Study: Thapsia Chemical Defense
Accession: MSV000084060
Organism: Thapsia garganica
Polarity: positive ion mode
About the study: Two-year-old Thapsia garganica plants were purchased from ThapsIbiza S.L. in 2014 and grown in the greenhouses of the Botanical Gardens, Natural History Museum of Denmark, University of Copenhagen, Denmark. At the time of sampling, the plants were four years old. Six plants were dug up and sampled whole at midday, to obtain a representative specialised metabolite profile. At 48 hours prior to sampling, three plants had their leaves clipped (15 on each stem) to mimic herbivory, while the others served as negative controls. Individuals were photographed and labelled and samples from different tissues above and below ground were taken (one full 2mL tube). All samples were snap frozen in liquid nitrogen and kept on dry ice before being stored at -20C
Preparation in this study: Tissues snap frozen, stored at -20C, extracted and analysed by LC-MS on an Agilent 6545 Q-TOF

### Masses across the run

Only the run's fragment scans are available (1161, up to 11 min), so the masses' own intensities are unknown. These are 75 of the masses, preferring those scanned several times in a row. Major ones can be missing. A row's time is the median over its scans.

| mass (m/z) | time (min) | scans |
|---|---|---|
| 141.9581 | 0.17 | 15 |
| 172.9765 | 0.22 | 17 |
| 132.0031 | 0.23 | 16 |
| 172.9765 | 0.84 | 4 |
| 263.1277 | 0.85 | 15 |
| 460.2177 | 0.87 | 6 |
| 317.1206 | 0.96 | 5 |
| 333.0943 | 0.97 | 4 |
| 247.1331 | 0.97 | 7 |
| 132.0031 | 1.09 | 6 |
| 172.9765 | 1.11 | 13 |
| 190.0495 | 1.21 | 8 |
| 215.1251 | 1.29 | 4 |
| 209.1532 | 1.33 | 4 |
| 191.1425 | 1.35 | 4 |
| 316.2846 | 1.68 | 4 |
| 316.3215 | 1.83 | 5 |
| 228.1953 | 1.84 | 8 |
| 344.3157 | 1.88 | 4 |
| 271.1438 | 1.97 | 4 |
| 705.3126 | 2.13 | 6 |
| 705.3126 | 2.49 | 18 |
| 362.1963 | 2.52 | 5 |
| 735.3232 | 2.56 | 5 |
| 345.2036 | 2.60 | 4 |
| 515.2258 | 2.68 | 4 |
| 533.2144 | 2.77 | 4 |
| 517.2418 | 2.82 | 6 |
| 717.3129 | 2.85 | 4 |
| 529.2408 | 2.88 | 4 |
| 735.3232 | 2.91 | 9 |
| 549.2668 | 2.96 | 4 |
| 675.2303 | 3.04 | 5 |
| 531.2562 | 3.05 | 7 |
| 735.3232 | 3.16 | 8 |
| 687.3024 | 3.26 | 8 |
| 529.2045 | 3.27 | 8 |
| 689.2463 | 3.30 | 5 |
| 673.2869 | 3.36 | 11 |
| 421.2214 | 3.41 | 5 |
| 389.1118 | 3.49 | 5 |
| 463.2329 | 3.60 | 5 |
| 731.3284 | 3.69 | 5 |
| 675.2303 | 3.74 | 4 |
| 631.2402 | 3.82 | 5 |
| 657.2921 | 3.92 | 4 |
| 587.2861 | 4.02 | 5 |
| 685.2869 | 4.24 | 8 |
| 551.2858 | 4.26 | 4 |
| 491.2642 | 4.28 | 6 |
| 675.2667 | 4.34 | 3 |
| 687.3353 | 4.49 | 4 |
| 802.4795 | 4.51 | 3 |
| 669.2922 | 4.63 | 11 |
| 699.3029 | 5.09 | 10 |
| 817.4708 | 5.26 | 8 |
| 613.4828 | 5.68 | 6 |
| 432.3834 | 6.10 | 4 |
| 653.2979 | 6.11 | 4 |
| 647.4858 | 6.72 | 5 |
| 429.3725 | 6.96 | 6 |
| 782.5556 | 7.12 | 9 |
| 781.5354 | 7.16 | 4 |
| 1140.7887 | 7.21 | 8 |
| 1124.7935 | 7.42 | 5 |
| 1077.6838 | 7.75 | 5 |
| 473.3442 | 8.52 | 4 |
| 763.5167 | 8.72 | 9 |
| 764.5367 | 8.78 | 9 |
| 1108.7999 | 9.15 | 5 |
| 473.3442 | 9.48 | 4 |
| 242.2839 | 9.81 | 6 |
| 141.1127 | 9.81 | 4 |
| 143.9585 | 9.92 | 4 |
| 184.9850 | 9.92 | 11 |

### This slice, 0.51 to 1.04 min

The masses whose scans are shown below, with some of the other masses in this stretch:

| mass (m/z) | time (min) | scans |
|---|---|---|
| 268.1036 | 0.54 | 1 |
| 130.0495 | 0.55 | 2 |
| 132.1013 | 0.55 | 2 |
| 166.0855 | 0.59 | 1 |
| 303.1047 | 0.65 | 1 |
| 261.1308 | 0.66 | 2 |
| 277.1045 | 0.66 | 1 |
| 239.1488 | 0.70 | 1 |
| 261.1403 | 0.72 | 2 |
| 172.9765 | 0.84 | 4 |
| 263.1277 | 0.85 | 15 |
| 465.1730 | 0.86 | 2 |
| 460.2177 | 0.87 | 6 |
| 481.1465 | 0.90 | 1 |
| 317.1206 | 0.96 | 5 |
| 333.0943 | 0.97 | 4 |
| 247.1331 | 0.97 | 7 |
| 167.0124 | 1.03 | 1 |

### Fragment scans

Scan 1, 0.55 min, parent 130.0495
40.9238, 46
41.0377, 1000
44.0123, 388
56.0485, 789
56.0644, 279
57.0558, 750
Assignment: [M+H]+ of C5H7NO3: Pyroglutamic acid, O=C1CCC(C(=O)O)N1.
Candidates for C5H7NO3 [M+H]+, with the chance of each:
- 0.97 Pyroglutamic acid, O=C1CCC(C(=O)O)N1
- 0.03 other
Annotated peaks:
- 41.0377 C3H5+ (loss of C2H3NO3)
- 44.0123 CH2NO+ (loss of C4H6O2)
- 56.0485 C3H6N+ (loss of C2H2O3)

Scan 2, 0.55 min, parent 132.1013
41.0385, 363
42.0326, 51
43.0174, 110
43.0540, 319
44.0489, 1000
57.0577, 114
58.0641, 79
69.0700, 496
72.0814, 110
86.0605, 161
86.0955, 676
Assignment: [M+H]+ of C6H13NO2; a weak lead is Leucine, CC(C)CC(N)C(=O)O or something close to it.
Annotated peaks:
- 41.0385 C3H5+ (loss of C3H9NO2)
- 42.0326 C2H4N+ (loss of C4H10O2)
- 43.0174 C2H3O+ (loss of C4H11NO)
- 43.0540 C3H7+ (loss of C3H7NO2)
- 44.0489 C2H6N+ (loss of C4H8O2)
- 58.0641 C3H8N+ (loss of C3H6O2)
- 69.0700 C5H9+ (loss of CH5NO2)
- 72.0814 C4H10N+ (loss of C2H4O2)
- 86.0605 C4H8NO+ (loss of C2H6O)
- 86.0955 C5H12N+ (loss of CH2O2)

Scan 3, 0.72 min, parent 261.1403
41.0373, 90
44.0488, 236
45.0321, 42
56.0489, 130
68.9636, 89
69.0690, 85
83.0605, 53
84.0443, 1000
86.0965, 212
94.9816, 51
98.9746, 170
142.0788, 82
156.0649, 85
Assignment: Fragments with one fitting formula: 86.0965 C5H12N+, 83.0605 C4H7N2+, 69.0690 C5H9+, 56.0489 C3H6N+, 44.0488 C2H6N+, 41.0373 C3H5+. Commonly read as 86.0965 (leucine or isoleucine immonium), though other structures fit.

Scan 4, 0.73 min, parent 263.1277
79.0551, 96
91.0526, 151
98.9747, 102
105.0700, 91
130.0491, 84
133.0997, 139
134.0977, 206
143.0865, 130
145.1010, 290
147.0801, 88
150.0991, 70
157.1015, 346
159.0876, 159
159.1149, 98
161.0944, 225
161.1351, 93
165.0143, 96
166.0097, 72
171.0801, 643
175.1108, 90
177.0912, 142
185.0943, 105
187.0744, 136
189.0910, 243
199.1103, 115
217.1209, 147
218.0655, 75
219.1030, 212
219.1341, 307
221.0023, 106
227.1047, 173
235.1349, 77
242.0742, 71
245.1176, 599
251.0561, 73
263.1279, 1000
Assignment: The ion is C15H19O4+.
Annotated peaks:
- 79.0551 C6H7+
- 105.0700 C8H9+
- 133.0997 C10H13+
- 145.1010 C11H13+
- 147.0801 C10H11O+
- 157.1015 C12H13+
- 171.0801 C12H11O+ (loss of C3H8O3)
- 175.1108 C12H15O+ (loss of C3H4O3)
- 177.0912 C11H13O2+ (loss of C4H6O2)
- 185.0943 C13H13O+ (loss of C2H6O3)
- 187.0744 C12H11O2+ (loss of C3H8O2)
- 189.0910 C12H13O2+ (loss of C3H6O2)
- 199.1103 C14H15O+ (loss of CH2O2 + H2O)
- 217.1209 C14H17O2+ (loss of CH2O2)
- 227.1047 C15H15O2+ (loss of 2 H2O)
- 245.1176 C15H17O3+ (loss of H2O)
- 263.1279 C15H19O4+ precursor

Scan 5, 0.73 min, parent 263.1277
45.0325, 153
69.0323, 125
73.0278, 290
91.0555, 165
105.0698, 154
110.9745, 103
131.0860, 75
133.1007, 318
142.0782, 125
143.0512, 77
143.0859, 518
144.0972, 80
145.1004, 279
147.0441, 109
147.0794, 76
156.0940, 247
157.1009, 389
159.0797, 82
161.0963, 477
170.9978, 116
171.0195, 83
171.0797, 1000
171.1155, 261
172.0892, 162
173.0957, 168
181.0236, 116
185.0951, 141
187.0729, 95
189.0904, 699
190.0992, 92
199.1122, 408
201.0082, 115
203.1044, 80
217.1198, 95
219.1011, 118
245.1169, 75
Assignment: The ion is C15H19O4+.
Annotated peaks:
- 45.0325 C2H5O+
- 69.0323 C4H5O+
- 73.0278 C3H5O2+
- 105.0698 C8H9+
- 131.0860 C10H11+
- 133.1007 C10H13+
- 142.0782 C11H10+•
- 143.0859 C11H11+
- 145.1004 C11H13+
- 147.0441 C9H7O2+
- 147.0794 C10H11O+
- 156.0940 C12H12+•
- 157.1009 C12H13+
- 159.0797 C11H11O+
- 161.0963 C11H13O+
- 171.0797 C12H11O+ (loss of C3H8O3)
- 171.1155 C13H15+ (loss of C2H4O4)
- 173.0957 C12H13O+ (loss of C3H6O3)
- 185.0951 C13H13O+ (loss of C2H6O3)
- 189.0904 C12H13O2+ (loss of C3H6O2)
- 199.1122 C14H15O+ (loss of CH2O2 + H2O)
- 219.1011 C13H15O3+ (loss of C2H4O)
- 245.1169 C15H17O3+ (loss of H2O)

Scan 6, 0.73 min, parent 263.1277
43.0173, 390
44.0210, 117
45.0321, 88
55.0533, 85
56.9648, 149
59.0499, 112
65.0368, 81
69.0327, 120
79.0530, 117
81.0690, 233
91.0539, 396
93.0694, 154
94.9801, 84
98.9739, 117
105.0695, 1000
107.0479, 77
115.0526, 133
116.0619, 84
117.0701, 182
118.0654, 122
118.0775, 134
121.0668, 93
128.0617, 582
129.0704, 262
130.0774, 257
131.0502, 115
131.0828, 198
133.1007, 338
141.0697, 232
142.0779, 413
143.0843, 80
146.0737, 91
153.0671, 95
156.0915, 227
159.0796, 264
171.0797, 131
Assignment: Ion C15H19O4+, likely [M+H]+ of C15H18O4; structure open.
Annotated peaks:
- 43.0173 C2H3O+
- 55.0533 C4H7+
- 59.0499 C3H7O+
- 69.0327 C4H5O+
- 79.0530 C6H7+
- 81.0690 C6H9+
- 91.0539 C7H7+
- 93.0694 C7H9+
- 105.0695 C8H9+
- 107.0479 C7H7O+
- 117.0701 C9H9+
- 118.0775 C9H10+•
- 128.0617 C10H8+•
- 129.0704 C10H9+
- 130.0774 C10H10+•
- 133.1007 C10H13+
- 141.0697 C11H9+
- 142.0779 C11H10+•
- 143.0843 C11H11+
- 159.0796 C11H11O+
- 171.0797 C12H11O+ (loss of C3H8O3)

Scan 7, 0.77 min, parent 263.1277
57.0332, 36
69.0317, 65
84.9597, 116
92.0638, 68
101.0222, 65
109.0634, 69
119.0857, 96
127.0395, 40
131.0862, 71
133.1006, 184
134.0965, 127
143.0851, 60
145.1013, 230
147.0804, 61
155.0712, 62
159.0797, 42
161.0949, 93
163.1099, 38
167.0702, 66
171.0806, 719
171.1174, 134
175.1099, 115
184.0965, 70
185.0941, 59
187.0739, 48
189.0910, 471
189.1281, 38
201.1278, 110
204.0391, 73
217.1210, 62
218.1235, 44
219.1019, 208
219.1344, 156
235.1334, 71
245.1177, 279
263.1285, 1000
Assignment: The ion is C15H19O4+.
Annotated peaks:
- 57.0332 C3H5O+
- 101.0222 C4H5O3+
- 109.0634 C7H9O+
- 119.0857 C9H11+
- 127.0395 C6H7O3+
- 131.0862 C10H11+
- 133.1006 C10H13+
- 143.0851 C11H11+
- 145.1013 C11H13+
- 147.0804 C10H11O+
- 159.0797 C11H11O+
- 161.0949 C11H13O+
- 167.0702 C9H11O3+ (loss of C6H8O)
- 171.0806 C12H11O+ (loss of C3H8O3)
- 171.1174 C13H15+ (loss of C2H4O4)
- 187.0739 C12H11O2+ (loss of C3H8O2)
- 189.0910 C12H13O2+ (loss of C3H6O2)
- 189.1281 C13H17O+ (loss of C2H2O3)
- 201.1278 C14H17O+ (loss of CH2O3)
- 217.1210 C14H17O2+ (loss of CH2O2)
- 219.1019 C13H15O3+ (loss of C2H4O)
- 235.1334 C14H19O3+ (loss of CO)
- 245.1177 C15H17O3+ (loss of H2O)
- 263.1285 C15H19O4+ precursor

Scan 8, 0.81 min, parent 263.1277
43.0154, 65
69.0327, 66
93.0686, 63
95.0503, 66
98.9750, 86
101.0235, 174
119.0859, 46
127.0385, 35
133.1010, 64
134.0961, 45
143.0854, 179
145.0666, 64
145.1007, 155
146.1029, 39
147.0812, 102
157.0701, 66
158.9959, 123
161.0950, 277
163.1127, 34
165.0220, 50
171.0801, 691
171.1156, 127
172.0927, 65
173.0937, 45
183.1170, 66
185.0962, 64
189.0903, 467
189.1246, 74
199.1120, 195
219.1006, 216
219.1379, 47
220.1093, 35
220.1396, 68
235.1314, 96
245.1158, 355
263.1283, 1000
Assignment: The ion is C15H19O4+.
Annotated peaks:
- 69.0327 C4H5O+
- 93.0686 C7H9+
- 101.0235 C4H5O3+
- 119.0859 C9H11+
- 127.0385 C6H7O3+
- 133.1010 C10H13+
- 143.0854 C11H11+
- 145.1007 C11H13+
- 147.0812 C10H11O+
- 161.0950 C11H13O+
- 171.0801 C12H11O+ (loss of C3H8O3)
- 171.1156 C13H15+ (loss of C2H4O4)
- 183.1170 C14H15+ (loss of CH4O4)
- 185.0962 C13H13O+ (loss of C2H6O3)
- 189.0903 C12H13O2+ (loss of C3H6O2)
- 199.1120 C14H15O+ (loss of CH2O2 + H2O)
- 219.1006 C13H15O3+ (loss of C2H4O)
- 219.1379 C14H19O2+ (loss of CO2)
- 235.1314 C14H19O3+ (loss of CO)
- 245.1158 C15H17O3+ (loss of H2O)
- 263.1283 C15H19O4+ precursor

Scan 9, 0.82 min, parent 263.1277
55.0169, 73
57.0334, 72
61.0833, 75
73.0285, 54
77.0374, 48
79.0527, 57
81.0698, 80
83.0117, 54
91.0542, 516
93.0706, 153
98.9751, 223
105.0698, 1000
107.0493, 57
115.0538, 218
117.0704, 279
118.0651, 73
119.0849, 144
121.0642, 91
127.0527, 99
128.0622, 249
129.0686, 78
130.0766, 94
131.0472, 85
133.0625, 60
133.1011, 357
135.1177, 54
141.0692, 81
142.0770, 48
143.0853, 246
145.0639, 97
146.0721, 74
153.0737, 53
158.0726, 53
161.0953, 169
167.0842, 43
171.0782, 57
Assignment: Ion C15H19O4+, likely [M+H]+ of C15H18O4; structure open.
Annotated peaks:
- 55.0169 C3H3O+
- 57.0334 C3H5O+
- 73.0285 C3H5O2+
- 77.0374 C6H5+
- 81.0698 C6H9+
- 83.0117 C4H3O2+
- 91.0542 C7H7+
- 93.0706 C7H9+
- 105.0698 C8H9+
- 107.0493 C7H7O+
- 115.0538 C9H7+
- 117.0704 C9H9+
- 119.0849 C9H11+
- 121.0642 C8H9O+
- 128.0622 C10H8+•
- 129.0686 C10H9+
- 133.1011 C10H13+
- 141.0692 C11H9+
- 143.0853 C11H11+
- 145.0639 C10H9O+
- 161.0953 C11H13O+
- 167.0842 C13H11+

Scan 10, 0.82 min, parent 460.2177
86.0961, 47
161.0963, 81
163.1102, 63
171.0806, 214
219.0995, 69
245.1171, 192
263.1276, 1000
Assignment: Ion C21H34NO10+, likely [M+NH4]+ of C21H30O10; structure open.
Annotated peaks:
- 161.0963 C11H13O+
- 163.1102 C11H15O+
- 171.0806 C12H11O+
- 219.0995 C13H15O3+
- 245.1171 C15H17O3+
- 263.1276 C15H19O4+

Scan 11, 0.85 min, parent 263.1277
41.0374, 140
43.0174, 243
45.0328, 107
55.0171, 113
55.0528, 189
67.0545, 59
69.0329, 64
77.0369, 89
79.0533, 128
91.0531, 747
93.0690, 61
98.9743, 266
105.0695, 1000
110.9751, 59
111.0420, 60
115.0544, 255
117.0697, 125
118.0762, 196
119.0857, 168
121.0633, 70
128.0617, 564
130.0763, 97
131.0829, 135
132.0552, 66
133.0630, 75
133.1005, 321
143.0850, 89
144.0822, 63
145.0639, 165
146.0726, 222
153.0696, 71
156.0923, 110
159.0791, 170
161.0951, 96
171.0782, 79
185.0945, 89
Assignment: The ion is C15H19O4+.
Annotated peaks:
- 41.0374 C3H5+
- 43.0174 C2H3O+
- 45.0328 C2H5O+
- 55.0171 C3H3O+
- 67.0545 C5H7+
- 69.0329 C4H5O+
- 79.0533 C6H7+
- 91.0531 C7H7+
- 93.0690 C7H9+
- 105.0695 C8H9+
- 115.0544 C9H7+
- 117.0697 C9H9+
- 118.0762 C9H10+•
- 119.0857 C9H11+
- 121.0633 C8H9O+
- 128.0617 C10H8+•
- 133.1005 C10H13+
- 143.0850 C11H11+
- 145.0639 C10H9O+
- 146.0726 C10H10O+•
- 153.0696 C12H9+
- 156.0923 C12H12+•
- 159.0791 C11H11O+
- 161.0951 C11H13O+
- 185.0945 C13H13O+ (loss of C2H6O3)

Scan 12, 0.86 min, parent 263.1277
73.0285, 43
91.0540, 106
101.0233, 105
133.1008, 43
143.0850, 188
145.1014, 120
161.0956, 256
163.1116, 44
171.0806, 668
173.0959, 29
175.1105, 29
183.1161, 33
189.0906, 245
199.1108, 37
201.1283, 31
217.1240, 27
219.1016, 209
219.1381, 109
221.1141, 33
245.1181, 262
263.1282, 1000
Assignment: The ion is C15H19O4+.
Annotated peaks:
- 73.0285 C3H5O2+
- 91.0540 C7H7+
- 101.0233 C4H5O3+
- 133.1008 C10H13+
- 143.0850 C11H11+
- 145.1014 C11H13+
- 161.0956 C11H13O+
- 163.1116 C11H15O+
- 171.0806 C12H11O+ (loss of C3H8O3)
- 173.0959 C12H13O+ (loss of C3H6O3)
- 175.1105 C12H15O+ (loss of C3H4O3)
- 183.1161 C14H15+ (loss of CH4O4)
- 189.0906 C12H13O2+ (loss of C3H6O2)
- 199.1108 C14H15O+ (loss of CH2O2 + H2O)
- 201.1283 C14H17O+ (loss of CH2O3)
- 219.1016 C13H15O3+ (loss of C2H4O)
- 219.1381 C14H19O2+ (loss of CO2)
- 245.1181 C15H17O3+ (loss of H2O)
- 263.1282 C15H19O4+ precursor

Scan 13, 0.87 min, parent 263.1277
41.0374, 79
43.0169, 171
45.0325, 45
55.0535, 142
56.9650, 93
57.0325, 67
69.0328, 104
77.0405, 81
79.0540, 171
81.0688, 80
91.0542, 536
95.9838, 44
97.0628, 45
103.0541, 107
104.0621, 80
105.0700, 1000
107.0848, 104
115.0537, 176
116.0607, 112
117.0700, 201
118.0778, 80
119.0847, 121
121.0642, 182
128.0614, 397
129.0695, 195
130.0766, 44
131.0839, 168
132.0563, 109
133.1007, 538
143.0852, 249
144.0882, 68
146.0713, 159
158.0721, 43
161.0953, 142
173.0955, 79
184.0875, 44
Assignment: The ion is C15H19O4+.
Annotated peaks:
- 41.0374 C3H5+
- 43.0169 C2H3O+
- 45.0325 C2H5O+
- 55.0535 C4H7+
- 57.0325 C3H5O+
- 69.0328 C4H5O+
- 79.0540 C6H7+
- 81.0688 C6H9+
- 91.0542 C7H7+
- 103.0541 C8H7+
- 105.0700 C8H9+
- 107.0848 C8H11+
- 115.0537 C9H7+
- 116.0607 C9H8+•
- 117.0700 C9H9+
- 119.0847 C9H11+
- 121.0642 C8H9O+
- 128.0614 C10H8+•
- 129.0695 C10H9+
- 132.0563 C9H8O+•
- 133.1007 C10H13+
- 143.0852 C11H11+
- 146.0713 C10H10O+•
- 161.0953 C11H13O+
- 173.0955 C12H13O+ (loss of C3H6O3)

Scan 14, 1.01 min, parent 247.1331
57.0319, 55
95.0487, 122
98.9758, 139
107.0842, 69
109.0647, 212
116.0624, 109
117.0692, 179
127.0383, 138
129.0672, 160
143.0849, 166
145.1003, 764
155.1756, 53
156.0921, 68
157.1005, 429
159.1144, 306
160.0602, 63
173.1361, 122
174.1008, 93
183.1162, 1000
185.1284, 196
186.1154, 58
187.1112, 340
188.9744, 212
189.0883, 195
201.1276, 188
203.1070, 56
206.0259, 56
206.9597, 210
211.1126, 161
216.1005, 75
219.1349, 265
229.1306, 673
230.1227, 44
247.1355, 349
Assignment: The ion is C15H19O3+. Likely class: Prenol lipids.
Candidates for C15H18O3 [M+H]+, with the chance of each:
- 0.10 8-Epi-Xanthatine, C=C1C(=O)OC2CC(C)C(C=CC(C)=O)=CCC12
- 0.03 C=C1C(=O)OC2C1CC=C(C)C1CC(=O)C(C)C12
- 0.87 other
Annotated peaks:
- 95.0487 C6H7O+
- 107.0842 C8H11+
- 109.0647 C7H9O+
- 116.0624 C9H8+•
- 117.0692 C9H9+
- 127.0383 C6H7O3+
- 143.0849 C11H11+
- 145.1003 C11H13+
- 157.1005 C12H13+ (loss of C3H6O3)
- 183.1162 C14H15+ (loss of CH2O2 + H2O)
- 187.1112 C13H15O+ (loss of C2H4O2)
- 201.1276 C14H17O+ (loss of CH2O2)
- 203.1070 C13H15O2+ (loss of C2H4O)
- 211.1126 C15H15O+ (loss of 2 H2O)

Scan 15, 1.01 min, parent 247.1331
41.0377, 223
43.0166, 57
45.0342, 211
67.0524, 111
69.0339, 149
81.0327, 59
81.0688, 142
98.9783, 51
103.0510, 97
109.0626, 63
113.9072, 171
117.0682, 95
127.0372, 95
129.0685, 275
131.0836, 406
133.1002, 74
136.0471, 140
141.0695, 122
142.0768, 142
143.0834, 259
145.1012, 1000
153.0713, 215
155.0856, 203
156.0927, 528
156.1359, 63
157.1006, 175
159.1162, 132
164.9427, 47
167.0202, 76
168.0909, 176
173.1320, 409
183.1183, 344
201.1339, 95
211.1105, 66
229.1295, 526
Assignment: Ion C15H19O3+, likely [M+H]+ of C15H18O3; structure open.
Candidates for C15H18O3 [M+H]+, with the chance of each:
- 0.15 Leucodin, CC1=CC(=O)C2=C(C)CCC3C(C)C(=O)OC3C12
- 0.06 CC1=CC(=O)C2C(C)C(=O)OC2C2C(C)=CCC12
- 0.79 other
Annotated peaks:
- 41.0377 C3H5+
- 43.0166 C2H3O+
- 45.0342 C2H5O+
- 69.0339 C4H5O+
- 81.0327 C5H5O+
- 81.0688 C6H9+
- 129.0685 C10H9+
- 133.1002 C10H13+
- 141.0695 C11H9+
- 142.0768 C11H10+•
- 145.1012 C11H13+
- 155.0856 C12H11+ (loss of C3H8O3)
- 156.0927 C12H12+•
- 157.1006 C12H13+ (loss of C3H6O3)
- 159.1162 C12H15+ (loss of C3H4O3)
- 173.1320 C13H17+ (loss of C2H2O3)
- 211.1105 C15H15O+ (loss of 2 H2O)

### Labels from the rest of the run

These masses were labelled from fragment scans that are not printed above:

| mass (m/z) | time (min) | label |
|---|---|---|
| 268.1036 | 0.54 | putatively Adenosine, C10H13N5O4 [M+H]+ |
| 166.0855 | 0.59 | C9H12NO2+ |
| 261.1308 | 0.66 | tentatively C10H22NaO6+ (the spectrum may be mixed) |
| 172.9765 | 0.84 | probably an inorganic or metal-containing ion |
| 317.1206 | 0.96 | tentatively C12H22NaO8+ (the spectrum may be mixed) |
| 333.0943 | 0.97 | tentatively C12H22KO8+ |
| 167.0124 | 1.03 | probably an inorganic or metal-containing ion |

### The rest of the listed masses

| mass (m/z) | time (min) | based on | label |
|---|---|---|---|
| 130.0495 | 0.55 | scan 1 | Pyroglutamic acid, C5H7NO3 [M+H]+ |
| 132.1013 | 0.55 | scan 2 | tentatively Leucine or an isomer, C6H13NO2 [M+H]+ |
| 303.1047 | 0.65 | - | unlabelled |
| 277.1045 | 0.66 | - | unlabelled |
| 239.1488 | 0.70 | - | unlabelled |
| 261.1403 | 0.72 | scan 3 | unlabelled |
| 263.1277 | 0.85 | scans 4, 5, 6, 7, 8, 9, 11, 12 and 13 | probably C15H18O4 [M+H]+ |
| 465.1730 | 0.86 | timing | probably [M+Na]+ of the molecule that gives 460.2177 (C21H30O10) |
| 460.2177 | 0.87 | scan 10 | probably C21H30O10 [M+NH4]+ |
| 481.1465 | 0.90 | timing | probably [M+K]+ of the molecule that gives 460.2177 (C21H30O10) |
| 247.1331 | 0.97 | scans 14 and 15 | probably C15H18O3 [M+H]+ |

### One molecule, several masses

- At 0.87 min, 3 masses probably come from one molecule, C21H30O10: 460.2177 [M+NH4]+, 465.1730 [M+Na]+ and 481.1465 [M+K]+.